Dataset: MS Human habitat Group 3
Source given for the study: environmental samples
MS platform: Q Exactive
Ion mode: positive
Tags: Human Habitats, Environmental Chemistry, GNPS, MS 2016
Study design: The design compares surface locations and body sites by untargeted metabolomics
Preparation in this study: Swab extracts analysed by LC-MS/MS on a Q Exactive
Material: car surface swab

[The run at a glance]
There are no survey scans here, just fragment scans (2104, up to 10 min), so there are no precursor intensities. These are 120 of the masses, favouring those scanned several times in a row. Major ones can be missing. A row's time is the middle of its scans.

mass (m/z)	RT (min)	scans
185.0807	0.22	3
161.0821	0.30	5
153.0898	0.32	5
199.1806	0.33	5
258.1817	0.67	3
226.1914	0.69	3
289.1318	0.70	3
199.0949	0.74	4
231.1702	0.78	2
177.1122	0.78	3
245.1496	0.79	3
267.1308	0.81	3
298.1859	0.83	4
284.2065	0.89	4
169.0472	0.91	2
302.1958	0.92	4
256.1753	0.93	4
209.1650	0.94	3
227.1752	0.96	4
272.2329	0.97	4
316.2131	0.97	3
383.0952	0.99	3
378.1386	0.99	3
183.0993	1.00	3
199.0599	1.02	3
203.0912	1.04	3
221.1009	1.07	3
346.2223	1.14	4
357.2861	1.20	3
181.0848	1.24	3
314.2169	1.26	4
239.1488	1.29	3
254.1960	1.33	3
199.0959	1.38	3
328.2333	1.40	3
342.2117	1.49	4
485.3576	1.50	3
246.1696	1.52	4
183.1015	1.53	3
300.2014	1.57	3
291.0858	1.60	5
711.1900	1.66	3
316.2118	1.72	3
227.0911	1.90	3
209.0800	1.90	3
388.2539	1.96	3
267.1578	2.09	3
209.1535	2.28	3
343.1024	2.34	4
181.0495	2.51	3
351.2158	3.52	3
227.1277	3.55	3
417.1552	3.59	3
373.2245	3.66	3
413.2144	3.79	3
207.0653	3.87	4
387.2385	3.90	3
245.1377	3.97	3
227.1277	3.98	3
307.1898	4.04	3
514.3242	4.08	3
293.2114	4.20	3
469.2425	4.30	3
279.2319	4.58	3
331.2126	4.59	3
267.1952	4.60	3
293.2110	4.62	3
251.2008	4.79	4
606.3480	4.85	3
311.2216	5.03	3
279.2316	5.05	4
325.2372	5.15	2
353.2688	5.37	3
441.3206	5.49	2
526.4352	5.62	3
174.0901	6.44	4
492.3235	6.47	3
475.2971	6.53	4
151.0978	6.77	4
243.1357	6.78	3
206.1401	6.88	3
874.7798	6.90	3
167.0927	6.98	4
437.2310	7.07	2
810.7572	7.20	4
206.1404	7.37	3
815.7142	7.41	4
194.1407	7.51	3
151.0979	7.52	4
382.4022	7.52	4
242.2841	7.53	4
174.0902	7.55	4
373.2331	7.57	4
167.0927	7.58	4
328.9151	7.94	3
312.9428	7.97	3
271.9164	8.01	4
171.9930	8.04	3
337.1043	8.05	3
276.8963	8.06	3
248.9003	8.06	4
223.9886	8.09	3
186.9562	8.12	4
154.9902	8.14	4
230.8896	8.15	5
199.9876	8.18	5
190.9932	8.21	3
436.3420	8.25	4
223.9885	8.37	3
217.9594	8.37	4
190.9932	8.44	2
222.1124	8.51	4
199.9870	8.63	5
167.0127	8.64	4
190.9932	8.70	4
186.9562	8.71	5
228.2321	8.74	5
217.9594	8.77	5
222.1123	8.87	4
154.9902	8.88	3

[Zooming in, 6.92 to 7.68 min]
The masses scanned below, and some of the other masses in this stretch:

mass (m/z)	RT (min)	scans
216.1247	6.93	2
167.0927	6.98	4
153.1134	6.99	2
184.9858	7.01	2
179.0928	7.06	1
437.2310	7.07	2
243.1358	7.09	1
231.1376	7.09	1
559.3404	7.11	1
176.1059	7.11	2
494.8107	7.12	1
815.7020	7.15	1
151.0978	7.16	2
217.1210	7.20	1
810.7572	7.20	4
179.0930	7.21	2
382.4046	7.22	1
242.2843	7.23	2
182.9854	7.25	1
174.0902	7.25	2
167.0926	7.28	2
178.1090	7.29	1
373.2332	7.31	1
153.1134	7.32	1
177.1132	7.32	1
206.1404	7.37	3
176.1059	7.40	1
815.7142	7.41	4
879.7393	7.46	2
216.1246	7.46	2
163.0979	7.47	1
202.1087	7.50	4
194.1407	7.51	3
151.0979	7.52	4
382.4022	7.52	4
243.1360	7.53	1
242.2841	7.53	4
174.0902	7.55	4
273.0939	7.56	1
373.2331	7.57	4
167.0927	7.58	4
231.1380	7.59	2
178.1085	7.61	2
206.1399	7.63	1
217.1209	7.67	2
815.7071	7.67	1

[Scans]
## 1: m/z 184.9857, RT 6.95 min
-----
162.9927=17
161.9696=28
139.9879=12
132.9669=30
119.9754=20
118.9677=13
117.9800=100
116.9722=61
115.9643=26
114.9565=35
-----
Reads as inorganic or metal-containing ion. Estimated probability 0.80.

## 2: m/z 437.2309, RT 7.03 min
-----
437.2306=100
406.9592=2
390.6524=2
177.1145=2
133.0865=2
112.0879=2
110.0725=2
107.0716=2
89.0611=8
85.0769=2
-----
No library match. No confident formula. By mass alone: 85.0769 C4H9N2+.

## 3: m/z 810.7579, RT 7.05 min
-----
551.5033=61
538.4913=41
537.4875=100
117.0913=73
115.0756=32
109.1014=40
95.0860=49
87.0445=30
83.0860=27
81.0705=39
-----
Level 3: TG 47:0 | C50H96O6 | [M+NH4]+.
Peaks: 81.0705 C6H9+ | 83.0860 C6H11+ | 87.0445 C4H7O2+ | 95.0860 C7H11+ | 109.1014 C8H13+ | 115.0756 C6H11O2+ | 117.0913 C6H13O2+ | 537.4875 C34H65O4+ | 551.5033 C35H67O4+

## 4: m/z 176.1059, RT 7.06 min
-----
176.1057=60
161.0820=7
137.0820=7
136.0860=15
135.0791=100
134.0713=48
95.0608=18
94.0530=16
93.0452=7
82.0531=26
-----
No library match. No confident formula. By mass alone: 134.0713 C7H8N3+.

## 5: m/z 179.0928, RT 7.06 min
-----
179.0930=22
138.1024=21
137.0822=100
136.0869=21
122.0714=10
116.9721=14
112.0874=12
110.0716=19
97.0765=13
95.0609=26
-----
Ion C8H11N4O+, likely [M+H]+ of C8H10N4O; structure open. Estimated probability 0.83.
Peaks: 95.0609 C5H7N2+ | 97.0765 C5H9N2+ | 110.0716 C5H8N3+ | 112.0874 C5H10N3+ | 122.0714 C6H8N3+ | 136.0869 C7H10N3+ | 137.0822 C6H9N4+ | 179.0930 C8H11N4O+ precursor

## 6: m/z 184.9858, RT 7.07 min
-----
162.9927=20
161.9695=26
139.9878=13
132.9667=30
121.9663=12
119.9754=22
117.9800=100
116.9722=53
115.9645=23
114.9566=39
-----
Reads as inorganic or metal-containing ion. Estimated probability 0.80.

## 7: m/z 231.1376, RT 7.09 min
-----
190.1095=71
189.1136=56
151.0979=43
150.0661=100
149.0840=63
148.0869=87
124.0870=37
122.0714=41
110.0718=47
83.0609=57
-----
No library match. No confident formula. By mass alone: 124.0870 C6H10N3+, 83.0609 C4H7N2+.

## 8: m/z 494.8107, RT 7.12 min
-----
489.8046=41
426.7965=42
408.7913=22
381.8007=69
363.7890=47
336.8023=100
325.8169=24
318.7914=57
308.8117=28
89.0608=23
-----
Reads as inorganic or metal-containing ion. Estimated probability 0.80.

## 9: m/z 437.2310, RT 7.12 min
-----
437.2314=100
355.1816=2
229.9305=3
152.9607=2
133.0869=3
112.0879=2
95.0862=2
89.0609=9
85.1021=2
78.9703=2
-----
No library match. No confident formula. By mass alone: 95.0862 C7H11+, 85.1021 C6H13+.

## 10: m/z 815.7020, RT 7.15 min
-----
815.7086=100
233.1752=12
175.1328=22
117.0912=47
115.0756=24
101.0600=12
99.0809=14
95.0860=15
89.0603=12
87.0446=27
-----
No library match. No confident formula. By mass alone: 117.0912 C6H13O2+, 115.0756 C6H11O2+, 101.0600 C5H9O2+, 99.0809 C6H11O+, 95.0860 C7H11+, 89.0603 C4H9O2+, 87.0446 C4H7O2+. Possible markers: 89.0603 (polyethylene glycol unit).

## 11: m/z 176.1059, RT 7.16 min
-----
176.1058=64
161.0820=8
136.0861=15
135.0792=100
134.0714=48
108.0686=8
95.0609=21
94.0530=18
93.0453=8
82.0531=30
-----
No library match. No confident formula. By mass alone: 134.0714 C7H8N3+.

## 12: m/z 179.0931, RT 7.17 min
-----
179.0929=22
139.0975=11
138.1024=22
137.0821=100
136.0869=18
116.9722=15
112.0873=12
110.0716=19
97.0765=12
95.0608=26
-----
Ion C8H11N4O+, likely [M+H]+ of C8H10N4O; structure open. Estimated probability 0.83.
Peaks: 95.0608 C5H7N2+ | 97.0765 C5H9N2+ | 110.0716 C5H8N3+ | 112.0873 C5H10N3+ | 136.0869 C7H10N3+ | 137.0821 C6H9N4+ | 179.0929 C8H11N4O+ precursor

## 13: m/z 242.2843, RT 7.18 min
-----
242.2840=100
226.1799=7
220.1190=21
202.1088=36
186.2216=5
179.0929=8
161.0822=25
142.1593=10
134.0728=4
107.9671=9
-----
Best ion formula, uncertain: C16H36N+.

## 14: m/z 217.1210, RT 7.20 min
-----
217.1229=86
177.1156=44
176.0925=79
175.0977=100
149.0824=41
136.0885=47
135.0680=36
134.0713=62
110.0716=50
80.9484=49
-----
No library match. No confident formula. By mass alone: 149.0824 C7H9N4+, 134.0713 C7H8N3+, 110.0716 C5H8N3+. Possible markers: 110.0716 (histidine immonium).

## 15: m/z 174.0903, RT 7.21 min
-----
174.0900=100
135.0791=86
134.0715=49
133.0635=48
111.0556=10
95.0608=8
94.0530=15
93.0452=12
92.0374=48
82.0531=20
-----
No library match. No confident formula. By mass alone: 134.0715 C7H8N3+.

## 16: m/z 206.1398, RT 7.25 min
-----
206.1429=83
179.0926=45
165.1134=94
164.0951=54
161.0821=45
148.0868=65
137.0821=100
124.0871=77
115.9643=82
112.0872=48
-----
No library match. No confident formula. Neutral losses: C2H7N to 161.0821. By mass alone: 148.0868 C8H10N3+, 124.0871 C6H10N3+, 112.0872 C5H10N3+.

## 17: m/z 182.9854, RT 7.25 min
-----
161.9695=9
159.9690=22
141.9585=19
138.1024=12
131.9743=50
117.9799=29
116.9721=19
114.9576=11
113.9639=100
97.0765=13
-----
Reads as inorganic or metal-containing ion. Estimated probability 0.80.

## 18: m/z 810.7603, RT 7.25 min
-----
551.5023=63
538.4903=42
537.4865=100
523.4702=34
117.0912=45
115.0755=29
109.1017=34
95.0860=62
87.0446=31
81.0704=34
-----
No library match. No confident formula. By mass alone: 117.0912 C6H13O2+, 115.0755 C6H11O2+, 109.1017 C8H13+, 95.0860 C7H11+, 87.0446 C4H7O2+, 81.0704 C6H9+.

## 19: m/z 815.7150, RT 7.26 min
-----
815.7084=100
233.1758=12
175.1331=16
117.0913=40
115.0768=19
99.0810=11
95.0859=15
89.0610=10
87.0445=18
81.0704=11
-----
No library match. No confident formula. By mass alone: 117.0913 C6H13O2+, 99.0810 C6H11O+, 95.0859 C7H11+, 87.0445 C4H7O2+, 81.0704 C6H9+.

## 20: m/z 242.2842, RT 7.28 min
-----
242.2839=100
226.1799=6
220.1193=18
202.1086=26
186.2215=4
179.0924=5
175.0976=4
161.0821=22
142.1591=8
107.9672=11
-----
Best ion formula, uncertain: C16H36N+.

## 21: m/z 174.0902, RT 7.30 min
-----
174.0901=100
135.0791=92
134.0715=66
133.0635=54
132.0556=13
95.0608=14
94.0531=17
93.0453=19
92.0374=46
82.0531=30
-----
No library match. No confident formula. By mass alone: 134.0715 C7H8N3+, 132.0556 C7H6N3+.

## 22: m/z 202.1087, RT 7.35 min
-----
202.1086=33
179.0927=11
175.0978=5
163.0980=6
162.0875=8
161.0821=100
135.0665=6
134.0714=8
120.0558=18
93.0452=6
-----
Ion formula C10H12N5+; adduct and structure open. Estimated probability 0.99.
Peaks: 93.0452 C5H5N2+ | 120.0558 C6H6N3+ | 134.0714 C7H8N3+ | 135.0665 C6H7N4+ | 161.0821 C8H9N4+ | 163.0980 C8H11N4+ | 175.0978 C9H11N4+ | 202.1086 C10H12N5+ precursor

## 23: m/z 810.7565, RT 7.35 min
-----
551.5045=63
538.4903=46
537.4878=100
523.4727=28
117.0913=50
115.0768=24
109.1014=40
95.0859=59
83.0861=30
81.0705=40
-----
Level 3: TG 47:0 | C50H96O6 | [M+NH4]+. Sum composition; the individual chains are not resolved.
Peaks: 81.0705 C6H9+ | 83.0861 C6H11+ | 95.0859 C7H11+ | 109.1014 C8H13+ | 117.0913 C6H13O2+ | 523.4727 C33H63O4+ | 537.4878 C34H65O4+ | 551.5045 C35H67O4+

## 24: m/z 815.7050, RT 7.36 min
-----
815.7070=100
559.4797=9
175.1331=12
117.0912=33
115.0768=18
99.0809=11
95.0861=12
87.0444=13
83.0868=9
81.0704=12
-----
Ion formula C50H96NaO6+; adduct and structure open. Another ion of the same compound would help confirm this.

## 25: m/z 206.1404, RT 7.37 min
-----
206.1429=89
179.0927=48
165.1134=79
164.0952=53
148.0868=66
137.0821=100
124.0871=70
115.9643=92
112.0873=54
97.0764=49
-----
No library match. No confident formula. By mass alone: 148.0868 C8H10N3+, 124.0871 C6H10N3+, 112.0873 C5H10N3+, 97.0764 C5H9N2+.

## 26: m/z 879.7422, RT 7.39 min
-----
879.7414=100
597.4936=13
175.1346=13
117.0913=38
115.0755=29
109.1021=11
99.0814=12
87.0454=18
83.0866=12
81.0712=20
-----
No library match. No confident formula. By mass alone: 117.0913 C6H13O2+, 115.0755 C6H11O2+, 109.1021 C8H13+, 99.0814 C6H11O+.

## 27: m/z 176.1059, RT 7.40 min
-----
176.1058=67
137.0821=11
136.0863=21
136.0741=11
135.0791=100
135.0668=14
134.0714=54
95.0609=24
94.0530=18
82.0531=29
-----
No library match. No confident formula. By mass alone: 135.0668 C6H7N4+, 134.0714 C7H8N3+.

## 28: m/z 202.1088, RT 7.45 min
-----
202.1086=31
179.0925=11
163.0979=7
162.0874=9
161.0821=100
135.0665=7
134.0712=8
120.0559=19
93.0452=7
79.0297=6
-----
Ion formula C10H12N5+; adduct and structure open. Estimated probability 0.99.
Peaks: 79.0297 C4H3N2+ | 93.0452 C5H5N2+ | 120.0559 C6H6N3+ | 134.0712 C7H8N3+ | 135.0665 C6H7N4+ | 161.0821 C8H9N4+ | 163.0979 C8H11N4+ | 202.1086 C10H12N5+ precursor

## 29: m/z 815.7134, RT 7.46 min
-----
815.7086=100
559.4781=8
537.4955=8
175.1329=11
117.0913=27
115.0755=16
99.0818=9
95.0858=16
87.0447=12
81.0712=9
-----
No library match. No confident formula. By mass alone: 117.0913 C6H13O2+, 115.0755 C6H11O2+, 95.0858 C7H11+, 87.0447 C4H7O2+.

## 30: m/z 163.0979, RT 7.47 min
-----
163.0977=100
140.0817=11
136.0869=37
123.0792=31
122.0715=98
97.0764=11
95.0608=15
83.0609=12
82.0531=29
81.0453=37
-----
Ion formula C8H11N4+; adduct and structure open. Estimated probability 1.00.
Peaks: 81.0453 C4H5N2+ | 83.0609 C4H7N2+ | 95.0608 C5H7N2+ | 97.0764 C5H9N2+ | 122.0715 C6H8N3+ | 123.0792 C6H9N3+• | 136.0869 C7H10N3+ | 163.0977 C8H11N4+ precursor

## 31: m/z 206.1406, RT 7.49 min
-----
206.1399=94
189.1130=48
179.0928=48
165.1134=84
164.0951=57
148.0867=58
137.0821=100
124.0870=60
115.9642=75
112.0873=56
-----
Best ion formula, uncertain: C10H16N5+. Estimated probability 0.68.
Peaks: 112.0873 C5H10N3+ | 124.0870 C6H10N3+ | 137.0821 C6H9N4+ | 148.0867 C8H10N3+ | 165.1134 C8H13N4+ | 189.1130 C10H13N4+ | 206.1399 C10H16N5+ precursor

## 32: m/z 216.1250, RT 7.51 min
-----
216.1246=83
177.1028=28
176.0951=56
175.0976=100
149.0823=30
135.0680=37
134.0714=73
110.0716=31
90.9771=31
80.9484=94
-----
Best ion formula, uncertain: C11H14N5+. This spectrum alone may not be enough to confirm it. Estimated probability 0.75.
Peaks: 110.0716 C5H8N3+ | 134.0714 C7H8N3+ | 149.0823 C7H9N4+ | 175.0976 C9H11N4+ | 216.1246 C11H14N5+ precursor

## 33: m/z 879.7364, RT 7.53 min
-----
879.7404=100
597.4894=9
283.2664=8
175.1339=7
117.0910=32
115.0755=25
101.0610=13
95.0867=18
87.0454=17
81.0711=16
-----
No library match. No confident formula. By mass alone: 115.0755 C6H11O2+.

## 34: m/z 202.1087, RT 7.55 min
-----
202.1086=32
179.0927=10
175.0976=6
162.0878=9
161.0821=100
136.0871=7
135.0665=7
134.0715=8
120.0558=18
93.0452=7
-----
Ion formula C10H12N5+; adduct and structure open. Estimated probability 0.99.
Peaks: 93.0452 C5H5N2+ | 120.0558 C6H6N3+ | 134.0715 C7H8N3+ | 135.0665 C6H7N4+ | 136.0871 C7H10N3+ | 161.0821 C8H9N4+ | 175.0976 C9H11N4+ | 202.1086 C10H12N5+ precursor

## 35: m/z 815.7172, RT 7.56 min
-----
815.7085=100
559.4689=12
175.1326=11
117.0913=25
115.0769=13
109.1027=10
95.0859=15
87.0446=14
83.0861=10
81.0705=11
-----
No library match. No confident formula. By mass alone: 117.0913 C6H13O2+, 95.0859 C7H11+, 87.0446 C4H7O2+, 83.0861 C6H11+, 81.0705 C6H9+.

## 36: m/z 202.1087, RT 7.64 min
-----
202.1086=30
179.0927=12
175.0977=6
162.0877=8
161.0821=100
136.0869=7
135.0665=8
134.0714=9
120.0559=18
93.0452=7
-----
Ion formula C10H12N5+; adduct and structure open. Estimated probability 0.99.
Peaks: 93.0452 C5H5N2+ | 120.0559 C6H6N3+ | 134.0714 C7H8N3+ | 135.0665 C6H7N4+ | 136.0869 C7H10N3+ | 161.0821 C8H9N4+ | 175.0977 C9H11N4+ | 202.1086 C10H12N5+ precursor

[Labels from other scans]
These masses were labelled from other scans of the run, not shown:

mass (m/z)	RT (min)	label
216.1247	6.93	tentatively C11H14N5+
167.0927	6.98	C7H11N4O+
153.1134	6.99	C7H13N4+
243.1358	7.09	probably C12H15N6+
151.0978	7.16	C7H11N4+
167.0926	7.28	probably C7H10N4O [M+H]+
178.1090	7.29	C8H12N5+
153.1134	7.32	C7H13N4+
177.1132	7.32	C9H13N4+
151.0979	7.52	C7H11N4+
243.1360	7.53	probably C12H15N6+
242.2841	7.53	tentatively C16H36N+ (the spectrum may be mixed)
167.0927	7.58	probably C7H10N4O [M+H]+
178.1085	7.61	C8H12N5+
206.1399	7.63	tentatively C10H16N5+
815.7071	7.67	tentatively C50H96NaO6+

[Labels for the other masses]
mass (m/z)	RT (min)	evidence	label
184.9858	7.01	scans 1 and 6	probably an inorganic or metal-containing ion
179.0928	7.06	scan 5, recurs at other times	probably C8H10N4O [M+H]+ (perhaps background, or a peak's tail)
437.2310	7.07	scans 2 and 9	unlabelled
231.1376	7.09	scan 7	unlabelled
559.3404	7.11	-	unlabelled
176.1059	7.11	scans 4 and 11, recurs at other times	unlabelled (perhaps background, or a peak's tail)
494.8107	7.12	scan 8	probably an inorganic or metal-containing ion
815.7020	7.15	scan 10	unlabelled
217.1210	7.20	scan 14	unlabelled
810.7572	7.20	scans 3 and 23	TG 47:0, C50H96O6 [M+NH4]+
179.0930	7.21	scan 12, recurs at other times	probably C8H10N4O [M+H]+ (perhaps background, or a peak's tail)
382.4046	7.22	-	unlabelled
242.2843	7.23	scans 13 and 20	tentatively C16H36N+
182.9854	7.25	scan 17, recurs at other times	probably an inorganic or metal-containing ion (perhaps background, or a peak's tail)
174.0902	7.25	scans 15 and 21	unlabelled
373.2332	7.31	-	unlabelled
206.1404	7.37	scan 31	tentatively C10H16N5+
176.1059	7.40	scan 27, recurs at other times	unlabelled (perhaps background, or a peak's tail)
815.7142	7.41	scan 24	probably C50H96NaO6+
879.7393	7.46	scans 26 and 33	unlabelled
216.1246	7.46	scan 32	tentatively C11H14N5+
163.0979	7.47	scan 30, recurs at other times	C8H11N4+ (perhaps background, or a peak's tail)
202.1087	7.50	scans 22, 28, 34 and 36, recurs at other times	C10H12N5+ (perhaps background, or a peak's tail)
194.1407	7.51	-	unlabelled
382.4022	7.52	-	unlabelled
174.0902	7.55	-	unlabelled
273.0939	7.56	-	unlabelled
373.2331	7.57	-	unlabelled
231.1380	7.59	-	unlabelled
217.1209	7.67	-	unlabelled